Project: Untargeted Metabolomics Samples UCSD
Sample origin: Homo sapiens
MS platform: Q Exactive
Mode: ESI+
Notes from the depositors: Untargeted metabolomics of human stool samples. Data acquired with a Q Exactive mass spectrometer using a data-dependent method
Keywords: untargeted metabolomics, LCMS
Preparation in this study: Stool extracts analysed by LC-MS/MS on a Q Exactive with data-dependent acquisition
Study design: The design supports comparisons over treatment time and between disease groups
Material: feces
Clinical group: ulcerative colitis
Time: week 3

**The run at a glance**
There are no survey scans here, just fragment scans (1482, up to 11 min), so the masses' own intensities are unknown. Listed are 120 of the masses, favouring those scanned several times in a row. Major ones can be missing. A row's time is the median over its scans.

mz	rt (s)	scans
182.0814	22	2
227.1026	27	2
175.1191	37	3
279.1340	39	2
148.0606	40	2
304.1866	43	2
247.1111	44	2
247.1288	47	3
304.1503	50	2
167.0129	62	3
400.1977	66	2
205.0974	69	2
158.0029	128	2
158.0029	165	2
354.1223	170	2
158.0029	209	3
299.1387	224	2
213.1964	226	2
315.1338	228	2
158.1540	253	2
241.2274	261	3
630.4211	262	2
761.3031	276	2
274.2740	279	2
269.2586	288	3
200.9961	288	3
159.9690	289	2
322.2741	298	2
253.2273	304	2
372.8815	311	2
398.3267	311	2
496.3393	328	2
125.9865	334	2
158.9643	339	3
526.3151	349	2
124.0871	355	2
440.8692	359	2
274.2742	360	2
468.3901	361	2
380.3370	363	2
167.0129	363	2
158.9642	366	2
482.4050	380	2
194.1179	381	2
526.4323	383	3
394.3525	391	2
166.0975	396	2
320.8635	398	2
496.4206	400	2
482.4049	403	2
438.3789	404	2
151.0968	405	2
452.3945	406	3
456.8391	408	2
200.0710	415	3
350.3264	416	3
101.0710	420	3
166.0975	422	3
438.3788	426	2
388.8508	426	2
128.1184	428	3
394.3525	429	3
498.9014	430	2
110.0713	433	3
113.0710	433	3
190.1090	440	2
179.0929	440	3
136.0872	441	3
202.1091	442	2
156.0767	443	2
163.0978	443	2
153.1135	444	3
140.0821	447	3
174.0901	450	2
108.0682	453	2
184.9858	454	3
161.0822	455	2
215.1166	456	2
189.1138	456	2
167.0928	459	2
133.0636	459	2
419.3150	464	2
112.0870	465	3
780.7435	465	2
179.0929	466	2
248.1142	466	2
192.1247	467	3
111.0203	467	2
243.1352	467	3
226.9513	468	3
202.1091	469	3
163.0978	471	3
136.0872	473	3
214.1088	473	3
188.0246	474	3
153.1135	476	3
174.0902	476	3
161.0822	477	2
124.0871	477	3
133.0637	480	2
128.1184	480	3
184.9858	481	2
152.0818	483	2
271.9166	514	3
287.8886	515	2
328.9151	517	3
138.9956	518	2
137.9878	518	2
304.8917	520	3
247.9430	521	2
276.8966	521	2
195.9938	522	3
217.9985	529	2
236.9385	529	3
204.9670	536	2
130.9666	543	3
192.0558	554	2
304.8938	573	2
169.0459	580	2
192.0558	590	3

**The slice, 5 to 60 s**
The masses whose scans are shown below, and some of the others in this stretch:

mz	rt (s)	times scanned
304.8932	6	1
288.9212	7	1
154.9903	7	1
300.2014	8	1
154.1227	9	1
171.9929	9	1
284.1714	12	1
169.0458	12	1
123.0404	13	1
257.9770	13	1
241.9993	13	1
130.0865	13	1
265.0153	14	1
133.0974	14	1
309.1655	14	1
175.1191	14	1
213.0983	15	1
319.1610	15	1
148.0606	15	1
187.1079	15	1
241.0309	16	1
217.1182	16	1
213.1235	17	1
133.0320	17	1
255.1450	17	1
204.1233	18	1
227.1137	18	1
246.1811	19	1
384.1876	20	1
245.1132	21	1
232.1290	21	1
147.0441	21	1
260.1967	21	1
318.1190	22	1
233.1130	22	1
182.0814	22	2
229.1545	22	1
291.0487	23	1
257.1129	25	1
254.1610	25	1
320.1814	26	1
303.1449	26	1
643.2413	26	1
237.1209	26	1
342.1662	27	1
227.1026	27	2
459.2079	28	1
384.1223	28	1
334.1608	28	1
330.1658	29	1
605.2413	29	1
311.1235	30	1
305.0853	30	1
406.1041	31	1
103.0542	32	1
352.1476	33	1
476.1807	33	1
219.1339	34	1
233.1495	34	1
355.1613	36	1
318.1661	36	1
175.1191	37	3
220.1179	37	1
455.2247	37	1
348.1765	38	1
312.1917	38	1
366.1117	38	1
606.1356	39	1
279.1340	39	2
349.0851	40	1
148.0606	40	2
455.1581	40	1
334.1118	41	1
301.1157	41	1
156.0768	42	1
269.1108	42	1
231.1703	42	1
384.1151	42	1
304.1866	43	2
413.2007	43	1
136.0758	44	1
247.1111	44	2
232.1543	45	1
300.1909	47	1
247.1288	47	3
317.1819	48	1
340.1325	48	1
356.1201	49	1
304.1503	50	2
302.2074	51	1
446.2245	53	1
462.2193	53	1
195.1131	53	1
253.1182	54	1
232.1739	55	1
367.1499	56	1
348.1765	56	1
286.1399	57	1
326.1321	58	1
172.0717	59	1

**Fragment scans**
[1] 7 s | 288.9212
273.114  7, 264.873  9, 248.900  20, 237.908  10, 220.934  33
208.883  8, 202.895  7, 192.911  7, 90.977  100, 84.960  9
Likely inorganic or metal-containing ion. Estimated probability 0.80.

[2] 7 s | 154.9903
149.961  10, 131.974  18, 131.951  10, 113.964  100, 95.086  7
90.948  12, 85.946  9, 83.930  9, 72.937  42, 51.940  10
Likely inorganic or metal-containing ion. Estimated probability 0.80.

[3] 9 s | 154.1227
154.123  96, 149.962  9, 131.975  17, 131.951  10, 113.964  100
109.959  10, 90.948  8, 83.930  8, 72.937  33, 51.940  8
Likely inorganic or metal-containing ion. Estimated probability 0.80.

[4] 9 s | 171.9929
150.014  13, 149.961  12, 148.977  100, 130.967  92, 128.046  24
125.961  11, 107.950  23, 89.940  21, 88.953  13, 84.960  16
Likely inorganic or metal-containing ion. Estimated probability 0.80.

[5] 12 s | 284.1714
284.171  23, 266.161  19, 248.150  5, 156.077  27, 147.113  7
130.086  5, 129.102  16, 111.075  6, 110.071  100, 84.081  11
Mass differences fit H2O to 266.161. Assigned ions: 156.077 C6H10N3O2+, 110.071 C5H8N3+. [M+H]+ of C12H21N5O3; a weak lead is Histidinyl-Lysine, NCCCCC(NC(=O)C(N)Cc1c[nH]cn1)C(=O)O or something close to it. Estimated probability 0.53.

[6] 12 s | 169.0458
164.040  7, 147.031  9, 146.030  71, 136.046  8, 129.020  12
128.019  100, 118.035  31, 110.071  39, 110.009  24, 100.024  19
Reads as magnesium adduct ion (MgC5H9N2O3+). A better scan would help confirm this. Estimated probability 0.91.

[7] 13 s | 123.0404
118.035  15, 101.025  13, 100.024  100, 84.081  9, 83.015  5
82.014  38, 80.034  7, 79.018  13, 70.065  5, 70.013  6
Reads as magnesium adduct ion (MgC4H7N2O+). Estimated probability 0.87.

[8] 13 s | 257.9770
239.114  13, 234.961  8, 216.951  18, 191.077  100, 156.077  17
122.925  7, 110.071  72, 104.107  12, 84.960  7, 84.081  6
Likely inorganic or metal-containing ion. A better scan would help confirm this. Estimated probability 0.78.

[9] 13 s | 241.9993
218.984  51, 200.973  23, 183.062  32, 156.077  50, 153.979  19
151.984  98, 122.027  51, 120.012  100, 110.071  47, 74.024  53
Likely inorganic or metal-containing ion. A better scan would help confirm this. Estimated probability 0.78.

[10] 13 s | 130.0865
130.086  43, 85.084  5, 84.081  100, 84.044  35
Mass differences fit CH2O2 to 84.081, C2H6O to 84.044. Assigned ions: 84.081 C5H10N+, 84.044 C4H6NO+. Tentatively Pipecolic acid, O=C(O)C1CCCCN1 (C6H11NO2, [M+H]+). Estimated probability 0.70. Likely class: Carboxylic acids and derivatives.
Ranked candidates for C6H11NO2 [M+H]+: Pipecolic acid, O=C(O)C1CCCCN1 0.70 | none of these 0.30

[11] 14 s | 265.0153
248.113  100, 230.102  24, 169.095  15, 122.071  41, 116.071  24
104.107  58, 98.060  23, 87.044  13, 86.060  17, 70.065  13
Likely inorganic or metal-containing ion. A better scan would help confirm this. Estimated probability 0.78.

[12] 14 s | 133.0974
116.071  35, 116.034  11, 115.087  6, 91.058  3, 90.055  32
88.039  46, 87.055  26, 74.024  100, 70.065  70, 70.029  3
Mass differences fit NH3 to 116.071, C2H7N to 88.039, C2H6O to 87.055, C3H9N to 74.024. Composition C5H13N2O2+; not identified further. A better scan would help confirm this. Estimated probability 0.91.

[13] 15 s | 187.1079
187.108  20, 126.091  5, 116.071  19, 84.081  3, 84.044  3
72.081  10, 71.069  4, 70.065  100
Assigned ions: 126.091 C7H12NO+, 116.071 C5H10NO2+, 72.081 C4H10N+, 70.065 C4H8N+. [M+H]+ of C8H14N2O3; a weak lead is Alanyl-proline, CC(N)C(=O)N1CCCC1C(=O)O or something close to it. Estimated probability 0.61.

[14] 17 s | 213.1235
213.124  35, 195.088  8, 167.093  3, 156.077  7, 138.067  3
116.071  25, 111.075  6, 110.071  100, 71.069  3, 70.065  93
Likely formula C10H16N2O3 ([M+H]+, ion C10H17N2O3+). A better scan would help confirm this. Estimated probability 0.91.
Ranked candidates for C10H16N2O3 [M+H]+: Pro-Pro, O=C(O)C1CCCN1C(=O)C1CCCN1 0.40 | none of these 0.60

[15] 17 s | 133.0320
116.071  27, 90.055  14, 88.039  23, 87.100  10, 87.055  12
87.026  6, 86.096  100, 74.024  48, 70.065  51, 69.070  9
Fragments with one fitting formula: 87.055 C3H7N2O+, 69.070 C5H9+.

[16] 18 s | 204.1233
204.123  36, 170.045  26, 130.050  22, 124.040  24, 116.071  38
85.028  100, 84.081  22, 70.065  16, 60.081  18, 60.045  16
Peaks explained: 124.040 C6H6NO2+, 116.071 C5H10NO2+, 85.028 C4H5O2+. Best ion formula, uncertain: C9H18NO4+. Estimated probability 0.87.

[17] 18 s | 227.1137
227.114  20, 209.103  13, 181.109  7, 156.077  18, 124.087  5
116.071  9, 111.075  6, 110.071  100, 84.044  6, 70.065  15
Fragment formulas: 209.103 C9H13N4O2+, 156.077 C6H10N3O2+, 110.071 C5H8N3+, 70.065 C4H8N+. Composition C9H15N4O3+; not identified further. Estimated probability 1.00. Likely class: Carboxylic acids and derivatives.

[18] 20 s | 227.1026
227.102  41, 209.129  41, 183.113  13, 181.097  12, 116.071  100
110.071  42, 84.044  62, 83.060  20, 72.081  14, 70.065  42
Assigned product ions: 116.071 C5H10NO2+, 84.044 C4H6NO+. Composition C10H15N2O4+; not identified further. Estimated probability 1.00. Likely class: Carboxylic acids and derivatives.

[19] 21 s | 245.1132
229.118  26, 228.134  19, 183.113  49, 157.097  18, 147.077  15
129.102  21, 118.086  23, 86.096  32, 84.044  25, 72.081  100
Fragment formulas: 183.113 C9H15N2O2+, 86.096 C5H12N+, 84.044 C4H6NO+, 72.081 C4H10N+. Likely formula C10H16N2O5 ([M+H]+, ion C10H17N2O5+). Estimated probability 0.98. Likely class: Carboxylic acids and derivatives.
Ranked candidates for C10H16N2O5 [M+H]+: Glu-Pro, NC(CCC(=O)O)C(=O)N1CCCC1C(=O)O 0.10 | none of these 0.90

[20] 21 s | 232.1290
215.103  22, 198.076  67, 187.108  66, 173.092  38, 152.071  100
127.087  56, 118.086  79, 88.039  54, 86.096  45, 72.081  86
Peaks explained: 187.108 C8H15N2O3+, 152.071 C8H10NO2+, 118.086 C5H12NO2+, 72.081 C4H10N+. Likely formula C9H17N3O4 ([M+H]+, ion C9H18N3O4+). Estimated probability 0.98.
Ranked candidates for C9H17N3O4 [M+H]+: Asn-Val, CC(C)C(NC(=O)C(N)CC(N)=O)C(=O)O 0.26 | none of these 0.74

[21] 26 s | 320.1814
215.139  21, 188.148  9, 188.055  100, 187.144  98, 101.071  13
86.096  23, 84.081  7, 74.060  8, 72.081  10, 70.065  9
Fragments: 188.055 C7H10NO5+, 187.144 C9H19N2O2+, 86.096 C5H12N+. Likely formula C13H25N3O6 ([M+H]+, ion C13H26N3O6+). Estimated probability 0.92. Likely class: Polypeptides.
Ranked candidates for C13H25N3O6 [M+H]+: Thr-Leu-Ser, CC(C)CC(NC(=O)C(N)C(C)O)C(=O)NC(CO)C(=O)O 0.06 | Thr-Ile-Ser, CCC(C)C(NC(=O)C(N)C(C)O)C(=O)NC(CO)C(=O)O 0.04 | none of these 0.90

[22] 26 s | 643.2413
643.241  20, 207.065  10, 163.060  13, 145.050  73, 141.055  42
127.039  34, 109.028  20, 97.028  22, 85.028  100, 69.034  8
Best ion formula, uncertain: C24H44NaO18+. Another ion of the same compound would help confirm this. Estimated probability 0.73.

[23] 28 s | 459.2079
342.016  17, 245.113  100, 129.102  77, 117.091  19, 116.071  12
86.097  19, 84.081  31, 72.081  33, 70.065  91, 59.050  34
Fragments: 245.113 C10H17N2O5+, 70.065 C4H8N+. Likely formula C19H30N4O9 ([M+H]+, ion C19H31N4O9+). Estimated probability 0.95. Likely class: Polypeptides.
Ranked candidates for C19H30N4O9 [M+H]+: CC(C)C(N)C(=O)NC(CC(=O)O)C(=O)N1CCCC1C(=O)NC(CCC(=O)O)C(=O)O (in silico) 0.18 | none of these 0.82

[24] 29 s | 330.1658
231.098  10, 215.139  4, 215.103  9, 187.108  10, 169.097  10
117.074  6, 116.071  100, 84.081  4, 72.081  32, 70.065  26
Fragment formulas: 116.071 C5H10NO2+, 72.081 C4H10N+, 70.065 C4H8N+. [M+H]+ of C14H23N3O6; probably Val-Asp-Pro, CC(C)C(N)C(=O)NC(CC(=O)O)C(=O)N1CCCC1C(=O)O or a near isomer. Estimated probability 0.77.

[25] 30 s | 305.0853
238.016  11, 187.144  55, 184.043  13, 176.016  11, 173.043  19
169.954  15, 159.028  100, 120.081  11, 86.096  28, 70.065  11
Mass differences fit C5H8O4 to 173.043, C6H10O4 to 159.028. Likely formula C11H14N4O5 ([M+Na]+, ion C11H14N4NaO5+). Another ion of the same compound would help confirm this. Estimated probability 0.78.

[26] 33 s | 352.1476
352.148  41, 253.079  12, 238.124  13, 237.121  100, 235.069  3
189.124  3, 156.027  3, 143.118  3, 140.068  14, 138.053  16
Elutes with scan 24, and the two masses fit one molecule, C14H23N3O6, as [M+H]+ there and [M+Na]+ here. The ion is then C14H23N3NaO6+.
Ranked candidates for C14H23N3O6 [M+Na]+: Asp-Pro-Val, CC(C)C(NC(=O)C1CCCN1C(=O)C(N)CC(=O)O)C(=O)O 0.20 | none of these 0.80

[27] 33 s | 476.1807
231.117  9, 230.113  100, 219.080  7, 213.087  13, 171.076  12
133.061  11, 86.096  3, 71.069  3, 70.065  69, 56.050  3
Assigned product ions: 230.113 C9H16N3O4+, 213.087 C9H13N2O4+, 171.076 C7H11N2O3+, 133.061 C4H9N2O3+, 70.065 C4H8N+. Composition C18H30N5O8S+; not identified further. Estimated probability 0.99. Likely class: Carboxylic acids and derivatives.

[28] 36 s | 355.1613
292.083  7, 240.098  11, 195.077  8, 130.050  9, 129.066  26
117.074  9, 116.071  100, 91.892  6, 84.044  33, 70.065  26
Assigned ions: 129.066 C5H9N2O2+, 116.071 C5H10NO2+, 84.044 C4H6NO+. Likely formula C15H22N4O6 ([M+H]+, ion C15H23N4O6+). Estimated probability 0.96.
Ranked candidates for C15H22N4O6 [M+H]+: NC(=O)CCC(NC(=O)C1CCC(=O)N1)C(=O)N1CCCC1C(=O)O (in silico) 0.22 | none of these 0.78

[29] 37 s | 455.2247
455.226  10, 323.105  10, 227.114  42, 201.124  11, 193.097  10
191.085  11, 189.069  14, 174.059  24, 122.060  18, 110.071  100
Fragments: 227.114 C9H15N4O3+, 110.071 C5H8N3+. Likely formula C19H30N6O7 ([M+H]+, ion C19H31N6O7+). Estimated probability 0.92.
Ranked candidates for C19H30N6O7 [M+H]+: CC(C)CC(NC(=O)C(N)CC(=O)O)C(=O)NC(Cc1cnc[nH]1)C(=O)NC(C)C(=O)O (in silico) 0.09 | CCC(C)C(NC(=O)C(N)CC(=O)O)C(=O)NC(Cc1cnc[nH]1)C(=O)NC(C)C(=O)O (in silico) 0.06 | none of these 0.85

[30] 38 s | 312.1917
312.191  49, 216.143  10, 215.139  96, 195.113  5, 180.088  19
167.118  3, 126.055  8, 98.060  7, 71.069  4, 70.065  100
Assigned ions: 215.139 C10H19N2O3+, 126.055 C6H8NO2+, 70.065 C4H8N+. Likely formula C15H25N3O4 ([M+H]+, ion C15H26N3O4+). Estimated probability 0.97.
Ranked candidates for C15H25N3O4 [M+H]+: Pro-Pro-Val, CC(C)C(NC(=O)C1CCCN1C(=O)C1CCCN1)C(=O)O 0.39 | Val-pro-pro, CC(C)C(N)C(=O)N1CCCC1C(=O)N1CCCC1C(=O)O 0.11 | Pro-Val-Pro, CC(C)C(NC(=O)C1CCCN1)C(=O)N1CCCC1C(=O)O 0.07 | none of these 0.43

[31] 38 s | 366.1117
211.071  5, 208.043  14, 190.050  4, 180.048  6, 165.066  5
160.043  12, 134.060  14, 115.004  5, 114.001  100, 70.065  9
Fragment formulas: 208.043 C10H10NO2S+, 160.043 C6H10NO2S+, 134.060 C8H8NO+, 114.001 C4H4NOS+. Putatively Amoxicillin (C16H19N3O5S, [M+H]+): N12C(=O)C(NC(=O)C(N)c3ccc(O)cc3)C1SC(C)(C)C2C(=O)O Regioisomers cannot be ruled out by MS2.

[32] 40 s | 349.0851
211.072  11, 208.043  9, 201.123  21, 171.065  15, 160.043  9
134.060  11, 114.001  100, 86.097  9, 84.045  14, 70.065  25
Comes out with scan 31, and the two masses fit one molecule, C16H19N3O5S, as [M+H]+ there and [M+H-NH3]+ here. That would make the ion C16H17N2O5S+.

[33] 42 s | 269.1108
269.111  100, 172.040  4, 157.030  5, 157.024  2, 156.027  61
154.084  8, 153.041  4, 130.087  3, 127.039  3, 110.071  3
Assigned ions: 156.027 C4H7NNaO4+, 154.084 C6H13NNaO2+, 127.039 C6H7O3+. Likely formula C10H18N2O5 ([M+Na]+, ion C10H18N2NaO5+). Estimated probability 0.96.
Ranked candidates for C10H18N2O5 [M+Na]+: aspartylleucine, CC(C)CC(NC(=O)C(N)CC(=O)O)C(=O)O 0.07 | Ile-Asp, CCC(C)C(N)C(=O)NC(CC(=O)O)C(=O)O 0.03 | none of these 0.90

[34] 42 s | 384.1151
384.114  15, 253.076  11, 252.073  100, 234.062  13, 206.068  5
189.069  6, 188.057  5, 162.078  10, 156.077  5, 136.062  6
Tentative: S-N6-succinyladenosine (C14H17N5O8, [M+H]+), C(C(=O)O)C(Nc1ncnc2c1ncn2C1OC(CO)C(O)C1O)C(=O)O, or a close isomer.

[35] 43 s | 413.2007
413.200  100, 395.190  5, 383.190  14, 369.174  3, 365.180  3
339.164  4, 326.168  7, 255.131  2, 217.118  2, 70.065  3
Fragment formulas: 383.190 C15H28N4NaO6+, 326.168 C13H25N3NaO5+. Likely formula C16H30N4O7 ([M+Na]+, ion C16H30N4NaO7+). Estimated probability 0.95.

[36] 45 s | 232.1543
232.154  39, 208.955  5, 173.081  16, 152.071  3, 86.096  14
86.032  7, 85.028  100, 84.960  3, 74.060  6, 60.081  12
Lipid: CAR 4:0 (C11H21NO4, [M+H]+).

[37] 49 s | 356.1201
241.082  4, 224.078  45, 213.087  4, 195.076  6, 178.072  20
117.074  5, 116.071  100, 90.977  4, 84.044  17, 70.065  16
Assigned product ions: 224.078 C8H10N5O3+, 178.072 C7H8N5O+, 116.071 C5H10NO2+, 84.044 C4H6NO+. Likely formula C13H17N5O7 ([M+H]+, ion C13H18N5O7+). Estimated probability 0.81.
Ranked candidates for C13H17N5O7 [M+H]+: CC(Nc1nc(O)c2ncn(C3OC(CO)C(O)C3O)c2n1)C(=O)O 0.24 | none of these 0.76

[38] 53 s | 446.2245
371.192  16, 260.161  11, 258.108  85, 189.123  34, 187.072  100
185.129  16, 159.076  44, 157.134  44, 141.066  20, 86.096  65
Peaks explained: 258.108 C10H16N3O5+, 187.072 C7H11N2O4+. Likely formula C18H31N5O8 ([M+H]+, ion C18H32N5O8+). Estimated probability 0.98.

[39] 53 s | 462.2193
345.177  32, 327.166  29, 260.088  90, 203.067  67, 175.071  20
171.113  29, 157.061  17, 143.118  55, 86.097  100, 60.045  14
Fragment formulas: 260.088 C9H14N3O6+, 86.097 C5H12N+. Likely formula C18H31N5O9 ([M+H]+, ion C18H32N5O9+). Estimated probability 0.99. Likely class: Polypeptides.

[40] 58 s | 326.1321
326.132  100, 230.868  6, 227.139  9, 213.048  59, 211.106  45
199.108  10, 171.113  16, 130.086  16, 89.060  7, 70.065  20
Likely formula C12H21N3O6 ([M+Na]+, ion C12H21N3NaO6+). Another ion of the same compound would help confirm this. Estimated probability 0.93.

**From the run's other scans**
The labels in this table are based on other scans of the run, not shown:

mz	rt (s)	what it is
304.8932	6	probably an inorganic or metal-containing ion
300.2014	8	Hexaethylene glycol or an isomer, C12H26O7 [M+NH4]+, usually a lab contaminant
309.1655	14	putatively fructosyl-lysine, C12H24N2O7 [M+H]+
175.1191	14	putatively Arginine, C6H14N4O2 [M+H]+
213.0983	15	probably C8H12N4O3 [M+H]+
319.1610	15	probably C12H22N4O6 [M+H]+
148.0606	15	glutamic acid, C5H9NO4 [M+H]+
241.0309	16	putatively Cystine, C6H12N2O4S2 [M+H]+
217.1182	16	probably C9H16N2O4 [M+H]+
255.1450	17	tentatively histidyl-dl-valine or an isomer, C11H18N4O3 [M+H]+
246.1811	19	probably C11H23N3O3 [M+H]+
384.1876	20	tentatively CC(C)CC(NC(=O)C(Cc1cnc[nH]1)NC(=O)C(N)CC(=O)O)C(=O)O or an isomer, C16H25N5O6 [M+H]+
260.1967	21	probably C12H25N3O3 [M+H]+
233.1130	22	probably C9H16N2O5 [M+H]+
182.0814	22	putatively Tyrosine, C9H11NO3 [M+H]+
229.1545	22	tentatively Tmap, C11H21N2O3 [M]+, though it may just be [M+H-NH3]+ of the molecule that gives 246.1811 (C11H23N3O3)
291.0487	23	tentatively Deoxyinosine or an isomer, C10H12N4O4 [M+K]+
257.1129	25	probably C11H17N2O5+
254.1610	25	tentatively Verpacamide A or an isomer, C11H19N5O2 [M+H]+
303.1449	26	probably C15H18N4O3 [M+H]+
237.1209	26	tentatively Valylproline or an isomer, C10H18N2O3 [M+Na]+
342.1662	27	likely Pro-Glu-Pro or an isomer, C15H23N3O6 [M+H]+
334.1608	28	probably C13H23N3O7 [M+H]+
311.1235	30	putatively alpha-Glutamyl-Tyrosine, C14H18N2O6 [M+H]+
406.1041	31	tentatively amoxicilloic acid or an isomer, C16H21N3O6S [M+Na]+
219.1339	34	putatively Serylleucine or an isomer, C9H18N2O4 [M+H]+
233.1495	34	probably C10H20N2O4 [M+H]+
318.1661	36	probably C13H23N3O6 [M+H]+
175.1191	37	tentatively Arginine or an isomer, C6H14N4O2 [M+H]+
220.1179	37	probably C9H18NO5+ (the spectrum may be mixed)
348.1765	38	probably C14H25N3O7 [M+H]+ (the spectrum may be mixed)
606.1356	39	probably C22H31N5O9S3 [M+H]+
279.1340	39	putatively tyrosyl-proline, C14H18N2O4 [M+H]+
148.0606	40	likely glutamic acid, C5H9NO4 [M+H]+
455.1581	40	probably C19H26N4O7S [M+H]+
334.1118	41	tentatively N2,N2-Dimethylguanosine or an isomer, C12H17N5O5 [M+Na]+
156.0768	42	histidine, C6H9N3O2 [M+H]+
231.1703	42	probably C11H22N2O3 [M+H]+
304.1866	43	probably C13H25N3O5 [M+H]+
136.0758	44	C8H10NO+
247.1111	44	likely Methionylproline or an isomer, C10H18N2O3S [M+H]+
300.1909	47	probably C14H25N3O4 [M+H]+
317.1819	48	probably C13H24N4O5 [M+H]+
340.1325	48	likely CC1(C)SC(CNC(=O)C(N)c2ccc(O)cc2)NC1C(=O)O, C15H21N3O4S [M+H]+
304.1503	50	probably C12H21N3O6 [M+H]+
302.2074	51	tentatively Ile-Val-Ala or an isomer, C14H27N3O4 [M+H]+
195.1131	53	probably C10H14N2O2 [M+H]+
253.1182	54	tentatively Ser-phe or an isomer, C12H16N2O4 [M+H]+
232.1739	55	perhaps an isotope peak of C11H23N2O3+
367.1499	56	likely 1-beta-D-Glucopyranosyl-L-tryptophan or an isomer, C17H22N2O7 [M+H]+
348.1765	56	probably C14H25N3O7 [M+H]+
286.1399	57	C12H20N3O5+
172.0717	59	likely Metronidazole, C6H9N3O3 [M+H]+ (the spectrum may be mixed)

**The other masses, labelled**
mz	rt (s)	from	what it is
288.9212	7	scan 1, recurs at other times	probably an inorganic or metal-containing ion (perhaps background, or a peak's tail)
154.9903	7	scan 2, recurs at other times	probably an inorganic or metal-containing ion (perhaps background, or a peak's tail)
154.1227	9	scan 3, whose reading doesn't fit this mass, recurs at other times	unlabelled (perhaps background, or a peak's tail)
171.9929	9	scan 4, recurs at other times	probably an inorganic or metal-containing ion (perhaps background, or a peak's tail)
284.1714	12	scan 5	tentatively Histidinyl-Lysine or an isomer, C12H21N5O3 [M+H]+
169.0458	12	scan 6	probably a magnesium adduct ion
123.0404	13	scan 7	probably a magnesium adduct ion
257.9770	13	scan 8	probably an inorganic or metal-containing ion
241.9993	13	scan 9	probably an inorganic or metal-containing ion
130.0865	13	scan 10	tentatively Pipecolic acid, C6H11NO2 [M+H]+
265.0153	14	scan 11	probably an inorganic or metal-containing ion
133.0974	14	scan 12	probably C5H13N2O2+
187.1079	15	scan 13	tentatively Alanyl-proline or an isomer, C8H14N2O3 [M+H]+
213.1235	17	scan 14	probably C10H16N2O3 [M+H]+
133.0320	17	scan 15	unlabelled
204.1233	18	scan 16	tentatively C9H18NO4+
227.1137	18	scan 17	C9H15N4O3+
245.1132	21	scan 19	probably C10H16N2O5 [M+H]+
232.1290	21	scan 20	probably C9H17N3O4 [M+H]+
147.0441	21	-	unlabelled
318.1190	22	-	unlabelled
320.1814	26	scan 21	probably C13H25N3O6 [M+H]+
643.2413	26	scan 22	tentatively C24H44NaO18+
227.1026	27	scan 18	C10H15N2O4+
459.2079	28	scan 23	probably C19H30N4O9 [M+H]+
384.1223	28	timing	probably [M+H]+ of the molecule that gives 406.1041 (tentatively amoxicilloic acid or an isomer)
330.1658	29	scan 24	likely Val-Asp-Pro or an isomer, C14H23N3O6 [M+H]+
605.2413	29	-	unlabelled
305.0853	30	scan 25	probably C11H14N4O5 [M+Na]+
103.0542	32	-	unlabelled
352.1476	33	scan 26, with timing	probably [M+Na]+ of the molecule that gives 330.1658 (likely Val-Asp-Pro or an isomer)
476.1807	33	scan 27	C18H30N5O8S+
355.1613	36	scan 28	probably C15H22N4O6 [M+H]+
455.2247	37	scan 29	probably C19H30N6O7 [M+H]+
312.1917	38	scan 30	probably C15H25N3O4 [M+H]+
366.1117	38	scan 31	putatively Amoxicillin, C16H19N3O5S [M+H]+
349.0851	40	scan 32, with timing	probably [M+H-NH3]+ of the molecule that gives 366.1117 (putatively Amoxicillin)
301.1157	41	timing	probably [M+Na]+ of the molecule that gives 279.1340 (putatively tyrosyl-proline)
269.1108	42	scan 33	probably C10H18N2O5 [M+Na]+
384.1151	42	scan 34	tentatively S-N6-succinyladenosine or an isomer, C14H17N5O8 [M+H]+
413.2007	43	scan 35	probably C16H30N4O7 [M+Na]+
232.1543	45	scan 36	CAR 4:0, C11H21NO4 [M+H]+
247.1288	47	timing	probably [M+H]+ of the molecule that gives 269.1108 (C10H18N2O5)
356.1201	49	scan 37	probably C13H17N5O7 [M+H]+
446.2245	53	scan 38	probably C18H31N5O8 [M+H]+
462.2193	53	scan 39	probably C18H31N5O9 [M+H]+
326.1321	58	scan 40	probably C12H21N3O6 [M+Na]+

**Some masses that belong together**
- At 29 s, 2 masses probably come from one molecule, likely Val-Asp-Pro or an isomer (C14H23N3O6): 330.1658 [M+H]+ and 352.1476 [M+Na]+.
- At 31 s, 2 masses probably come from one molecule, tentatively amoxicilloic acid or an isomer (C16H21N3O6S): 406.1041 [M+Na]+ and 384.1223 [M+H]+.
- At 38 s, 2 masses probably come from one molecule, putatively Amoxicillin (C16H19N3O5S): 366.1117 [M+H]+ and 349.0851 [M+H-NH3]+.
- At 39 s, 2 masses probably come from one molecule, putatively tyrosyl-proline (C14H18N2O4): 279.1340 [M+H]+ and 301.1157 [M+Na]+.
- At 42 s, 2 masses probably come from one molecule, C10H18N2O5: 269.1108 [M+Na]+ and 247.1288 [M+H]+.